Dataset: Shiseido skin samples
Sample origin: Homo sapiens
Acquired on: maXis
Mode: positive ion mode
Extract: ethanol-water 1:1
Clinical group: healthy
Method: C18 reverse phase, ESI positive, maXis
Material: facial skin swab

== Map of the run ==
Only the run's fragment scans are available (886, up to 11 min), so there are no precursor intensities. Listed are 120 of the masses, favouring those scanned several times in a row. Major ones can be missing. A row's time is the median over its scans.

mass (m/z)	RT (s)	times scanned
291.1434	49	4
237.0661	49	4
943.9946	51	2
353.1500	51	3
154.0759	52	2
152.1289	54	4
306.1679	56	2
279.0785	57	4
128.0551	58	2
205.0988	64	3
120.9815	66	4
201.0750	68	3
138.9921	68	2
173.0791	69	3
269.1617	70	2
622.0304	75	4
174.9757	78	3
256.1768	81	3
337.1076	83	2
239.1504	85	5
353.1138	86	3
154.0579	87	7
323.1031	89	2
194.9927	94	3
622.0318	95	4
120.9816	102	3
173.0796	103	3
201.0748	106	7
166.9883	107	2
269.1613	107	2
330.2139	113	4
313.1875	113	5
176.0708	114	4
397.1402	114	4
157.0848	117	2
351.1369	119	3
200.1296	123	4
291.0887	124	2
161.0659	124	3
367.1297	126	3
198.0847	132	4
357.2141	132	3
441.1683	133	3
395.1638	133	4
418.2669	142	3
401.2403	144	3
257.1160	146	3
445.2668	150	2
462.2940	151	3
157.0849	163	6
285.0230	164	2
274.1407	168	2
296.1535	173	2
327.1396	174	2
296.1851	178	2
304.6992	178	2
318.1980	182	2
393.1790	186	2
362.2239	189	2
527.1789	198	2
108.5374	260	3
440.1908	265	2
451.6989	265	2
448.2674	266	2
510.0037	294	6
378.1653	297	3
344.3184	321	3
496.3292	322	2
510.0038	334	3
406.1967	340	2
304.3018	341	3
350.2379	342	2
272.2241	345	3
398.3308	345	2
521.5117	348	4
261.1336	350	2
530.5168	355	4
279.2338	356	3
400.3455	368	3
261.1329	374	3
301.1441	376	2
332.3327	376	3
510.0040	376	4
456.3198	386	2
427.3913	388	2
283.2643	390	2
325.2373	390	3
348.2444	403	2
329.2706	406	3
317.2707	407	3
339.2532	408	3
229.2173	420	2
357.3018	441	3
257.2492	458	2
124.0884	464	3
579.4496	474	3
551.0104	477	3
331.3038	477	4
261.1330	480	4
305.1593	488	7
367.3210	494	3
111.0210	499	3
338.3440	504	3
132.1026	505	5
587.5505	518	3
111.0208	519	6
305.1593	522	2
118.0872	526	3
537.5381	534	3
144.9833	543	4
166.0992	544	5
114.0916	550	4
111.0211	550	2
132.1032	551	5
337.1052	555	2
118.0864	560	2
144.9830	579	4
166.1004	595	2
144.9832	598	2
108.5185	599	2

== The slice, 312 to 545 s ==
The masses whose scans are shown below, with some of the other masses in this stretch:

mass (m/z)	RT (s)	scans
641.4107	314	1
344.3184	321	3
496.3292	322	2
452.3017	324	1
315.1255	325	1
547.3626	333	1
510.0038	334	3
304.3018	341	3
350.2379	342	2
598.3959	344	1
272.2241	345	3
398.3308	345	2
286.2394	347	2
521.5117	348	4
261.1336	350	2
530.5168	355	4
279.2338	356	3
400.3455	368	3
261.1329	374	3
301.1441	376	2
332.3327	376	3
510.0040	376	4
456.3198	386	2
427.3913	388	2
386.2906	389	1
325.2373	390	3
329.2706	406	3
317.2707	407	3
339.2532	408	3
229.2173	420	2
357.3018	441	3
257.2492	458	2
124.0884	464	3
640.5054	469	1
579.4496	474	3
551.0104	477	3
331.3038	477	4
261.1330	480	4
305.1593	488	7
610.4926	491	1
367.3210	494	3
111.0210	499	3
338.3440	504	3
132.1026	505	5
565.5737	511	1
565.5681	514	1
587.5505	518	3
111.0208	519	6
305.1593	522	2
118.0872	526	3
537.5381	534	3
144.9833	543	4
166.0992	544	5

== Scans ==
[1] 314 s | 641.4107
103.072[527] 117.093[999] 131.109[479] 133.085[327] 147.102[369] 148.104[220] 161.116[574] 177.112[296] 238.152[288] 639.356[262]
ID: Not annotated.

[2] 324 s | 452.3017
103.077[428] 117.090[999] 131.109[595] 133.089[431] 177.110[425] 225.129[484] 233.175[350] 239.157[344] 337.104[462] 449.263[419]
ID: Best ion formula, uncertain: C25H42NO6+. Some main peaks are unassigned, so the spectrum may be mixed.

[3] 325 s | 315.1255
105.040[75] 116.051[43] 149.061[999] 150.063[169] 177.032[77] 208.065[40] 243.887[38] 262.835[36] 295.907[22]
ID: Likely Diethylene glycol dibenzoate, O=C(OCCOCCOC(=O)c1ccccc1)c1ccccc1 (C18H18O5, [M+H]+).
Structure candidates for C18H18O5 [M+H]+, most likely first: Diethylene glycol dibenzoate, O=C(OCCOCCOC(=O)c1ccccc1)c1ccccc1, p=0.87; other, p=0.13
Annotated peaks: 149.061 = C9H9O2+ (*CCOC(=O)c1ccccc1)

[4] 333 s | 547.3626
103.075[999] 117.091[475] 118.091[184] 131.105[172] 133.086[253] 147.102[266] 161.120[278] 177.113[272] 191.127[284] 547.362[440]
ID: Unassigned.

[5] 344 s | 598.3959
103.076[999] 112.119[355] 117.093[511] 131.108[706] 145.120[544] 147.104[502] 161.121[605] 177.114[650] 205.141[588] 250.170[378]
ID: Low-mass fragments fit 117.093 C6H13O2+.

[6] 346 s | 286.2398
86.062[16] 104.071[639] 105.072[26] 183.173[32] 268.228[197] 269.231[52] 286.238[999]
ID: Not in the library, but it fragments like Thr-C12:0 (CCCCCCCCCCCC(=O)NC(C(=O)O)C(C)O) offset by -15.9949 = -O. That gives C16H31NO3 ([M+H]+). Treat the relationship as a lead only.
Annotated peaks: 86.062 = C4H8NO+; 104.071 = C4H10NO2+ (loss of C12H22O); 105.072 = C8H9+; 183.173 = C12H23O+ (loss of C4H9NO2); 268.228 = C16H30NO2+ (loss of H2O); 286.238 = precursor

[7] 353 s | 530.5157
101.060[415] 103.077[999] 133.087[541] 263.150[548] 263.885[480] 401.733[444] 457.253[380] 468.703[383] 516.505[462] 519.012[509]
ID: Unassigned.

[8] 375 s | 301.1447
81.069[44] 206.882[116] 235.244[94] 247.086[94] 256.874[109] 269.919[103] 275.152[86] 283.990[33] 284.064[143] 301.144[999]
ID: Composition C16H22NaO4+; not identified further. Another ion of the same compound would help confirm this.

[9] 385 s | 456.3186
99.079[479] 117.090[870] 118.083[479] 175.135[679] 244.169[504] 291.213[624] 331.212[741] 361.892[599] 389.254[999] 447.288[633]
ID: No confident match or formula.

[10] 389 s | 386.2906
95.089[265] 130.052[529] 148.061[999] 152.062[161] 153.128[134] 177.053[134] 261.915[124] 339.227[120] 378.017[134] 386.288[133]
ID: Ion C21H40NO5+, likely [M+H]+ of C21H39NO5; structure open. Class: Carboxylic acids and derivatives.
Structure candidates for C21H39NO5 [M+H]+, most likely first: N-Palmitoyl glutamic acid, CCCCCCCCCCCCCCCC(=O)NC(CCC(=O)O)C(=O)O, p=0.31; other, p=0.69
Annotated peaks: 130.052 = C5H8NO3+; 148.061 = C5H10NO4+; 153.128 = C10H17O+; 386.288 = precursor

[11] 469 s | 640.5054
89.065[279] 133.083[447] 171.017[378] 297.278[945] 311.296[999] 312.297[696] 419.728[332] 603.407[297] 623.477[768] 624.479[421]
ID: Best ion formula, uncertain: C33H70NO10+. This scan alone may not settle the call.

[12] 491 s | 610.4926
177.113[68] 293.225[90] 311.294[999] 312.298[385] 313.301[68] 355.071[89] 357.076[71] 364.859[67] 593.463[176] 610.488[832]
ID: Composition C32H68NO9+; not identified further. Another ion of the same compound would help confirm this.
Annotated peaks: 293.225 = C22H29+; 311.294 = C20H39O2+; 593.463 = C32H65O9+ (loss of NH3); 610.488 = precursor

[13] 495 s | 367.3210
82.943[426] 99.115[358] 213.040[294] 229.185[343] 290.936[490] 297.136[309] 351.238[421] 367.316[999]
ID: Best ion formula, uncertain: C21H44NaO3+. Another ion of the same compound would help confirm this.

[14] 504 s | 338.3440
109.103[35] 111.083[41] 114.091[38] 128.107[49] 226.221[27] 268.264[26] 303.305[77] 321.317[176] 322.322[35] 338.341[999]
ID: Composition C22H44NO+; not identified further.
Annotated peaks: 109.103 = C8H13+; 114.091 = C6H12NO+; 128.107 = C7H14NO+; 268.264 = C17H34NO+ (loss of C5H10); 303.305 = C22H39+ (loss of H2O + NH3); 321.317 = C22H41O+ (loss of NH3); 338.341 = precursor

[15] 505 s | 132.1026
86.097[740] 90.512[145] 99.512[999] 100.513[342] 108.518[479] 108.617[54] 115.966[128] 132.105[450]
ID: Ion C6H14NO2+, likely [M+H]+ of C6H13NO2; structure open. Some main peaks are unassigned, so the spectrum may be mixed.

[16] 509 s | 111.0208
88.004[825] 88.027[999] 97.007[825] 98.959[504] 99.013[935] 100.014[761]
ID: Best ion formula, uncertain: C2H8O3P+. This scan alone may not settle the call. Some main peaks are unassigned, so the spectrum may be mixed.

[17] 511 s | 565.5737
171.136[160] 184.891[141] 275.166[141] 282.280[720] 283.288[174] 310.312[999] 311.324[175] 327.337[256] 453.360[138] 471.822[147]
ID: Tentatively N-[2-(hexadecanoylamino)ethyl]octadecanamide, CCCCCCCCCCCCCCCCCC(=O)NCCNC(=O)CCCCCCCCCCCCCCC or a related isomer (C36H72N2O2, [M+H]+). This scan alone may not settle the call.
Annotated peaks: 282.280 = C18H36NO+; 310.312 = C20H40NO+; 327.337 = C20H43N2O+

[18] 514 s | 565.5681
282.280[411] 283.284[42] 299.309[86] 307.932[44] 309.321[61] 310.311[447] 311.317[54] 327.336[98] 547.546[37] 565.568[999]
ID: [M+H]+ of C36H72N2O2; probably N-[2-(hexadecanoylamino)ethyl]octadecanamide, CCCCCCCCCCCCCCCCCC(=O)NCCNC(=O)CCCCCCCCCCCCCCC or a near isomer. Class: Fatty Acyls. This scan alone may not settle the call.
Annotated peaks: 282.280 = C18H36NO+; 299.309 = C18H39N2O+; 310.311 = C20H40NO+; 327.336 = C20H43N2O+; 565.568 = precursor

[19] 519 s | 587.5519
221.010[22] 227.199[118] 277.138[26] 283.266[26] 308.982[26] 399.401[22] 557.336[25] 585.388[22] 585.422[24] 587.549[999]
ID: Comes out with scan 18, and the two masses fit one molecule, C36H72N2O2, as [M+H]+ there and [M+Na]+ here. That would make the ion C36H72N2NaO2+.

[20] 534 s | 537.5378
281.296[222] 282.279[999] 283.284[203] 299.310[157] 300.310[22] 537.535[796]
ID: Tentatively N-[2-(hexadecanoylamino)ethyl]hexadecanamide, CCCCCCCCCCCCCCCC(=O)NCCNC(=O)CCCCCCCCCCCCCCC or a related isomer (C34H68N2O2, [M+H]+). Class: Fatty Acyls.
Annotated peaks: 281.296 = C18H37N2+; 282.279 = C18H36NO+; 537.535 = precursor

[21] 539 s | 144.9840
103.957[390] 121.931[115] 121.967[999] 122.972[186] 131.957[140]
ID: Best ion formula, uncertain: C5H2N2NaS+. This scan alone may not settle the call. Some main peaks are unassigned, so the spectrum may be mixed.

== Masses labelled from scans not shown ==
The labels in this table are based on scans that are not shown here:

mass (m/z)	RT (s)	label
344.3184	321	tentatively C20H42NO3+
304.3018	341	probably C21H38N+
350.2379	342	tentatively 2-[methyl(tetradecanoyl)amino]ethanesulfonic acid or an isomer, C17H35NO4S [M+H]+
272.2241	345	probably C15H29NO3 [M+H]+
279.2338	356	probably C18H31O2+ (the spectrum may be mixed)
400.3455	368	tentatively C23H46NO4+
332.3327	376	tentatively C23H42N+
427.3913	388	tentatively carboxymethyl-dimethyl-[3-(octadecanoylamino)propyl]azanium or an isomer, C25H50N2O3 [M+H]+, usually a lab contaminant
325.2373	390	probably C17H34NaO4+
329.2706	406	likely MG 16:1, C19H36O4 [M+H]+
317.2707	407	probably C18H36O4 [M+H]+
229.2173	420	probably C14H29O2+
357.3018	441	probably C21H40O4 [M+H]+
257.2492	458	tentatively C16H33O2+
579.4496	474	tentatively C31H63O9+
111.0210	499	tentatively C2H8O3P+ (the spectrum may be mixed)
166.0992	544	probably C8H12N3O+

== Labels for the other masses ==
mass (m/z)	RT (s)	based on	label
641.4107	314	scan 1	no label
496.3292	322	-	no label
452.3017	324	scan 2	tentatively C25H42NO6+ (the spectrum may be mixed)
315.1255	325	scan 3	likely Diethylene glycol dibenzoate, C18H18O5 [M+H]+, usually a lab contaminant
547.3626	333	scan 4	no label
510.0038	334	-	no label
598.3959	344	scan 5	no label
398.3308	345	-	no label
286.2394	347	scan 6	probably C16H31NO3 [M+H]+
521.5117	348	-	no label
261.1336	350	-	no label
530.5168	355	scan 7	no label
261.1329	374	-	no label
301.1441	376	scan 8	probably C16H22NaO4+
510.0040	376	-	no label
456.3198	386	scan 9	no label
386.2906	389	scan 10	probably C21H39NO5 [M+H]+
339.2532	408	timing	probably [M+Na]+ of the molecule that gives 317.2707 (C18H36O4)
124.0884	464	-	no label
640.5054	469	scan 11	tentatively C33H70NO10+
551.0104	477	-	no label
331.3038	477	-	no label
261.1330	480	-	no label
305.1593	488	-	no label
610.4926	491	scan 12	probably C32H68NO9+
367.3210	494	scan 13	tentatively C21H44NaO3+
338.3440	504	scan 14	C22H44NO+
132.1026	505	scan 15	probably C6H13NO2 [M+H]+ (the spectrum may be mixed)
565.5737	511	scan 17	tentatively N-[2-(hexadecanoylamino)ethyl]octadecanamide or an isomer, C36H72N2O2 [M+H]+, usually a lab contaminant
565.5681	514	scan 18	likely N-[2-(hexadecanoylamino)ethyl]octadecanamide or an isomer, C36H72N2O2 [M+H]+, usually a lab contaminant
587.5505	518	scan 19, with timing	probably [M+Na]+ of the molecule that gives 565.5681 (likely N-[2-(hexadecanoylamino)ethyl]octadecanamide or an isomer), usually a lab contaminant
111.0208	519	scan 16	tentatively C2H8O3P+ (the spectrum may be mixed)
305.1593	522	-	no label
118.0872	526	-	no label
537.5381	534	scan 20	tentatively N-[2-(hexadecanoylamino)ethyl]hexadecanamide or an isomer, C34H68N2O2 [M+H]+, usually a lab contaminant
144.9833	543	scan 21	tentatively C5H2N2NaS+ (the spectrum may be mixed)

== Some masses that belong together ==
- At 407 s, 2 masses probably come from one molecule, C18H36O4: 317.2707 [M+H]+ and 339.2532 [M+Na]+.
- At 514 s, 2 masses probably come from one molecule, likely N-[2-(hexadecanoylamino)ethyl]octadecanamide or an isomer (C36H72N2O2), usually a lab contaminant: 565.5681 [M+H]+ and 587.5505 [M+Na]+.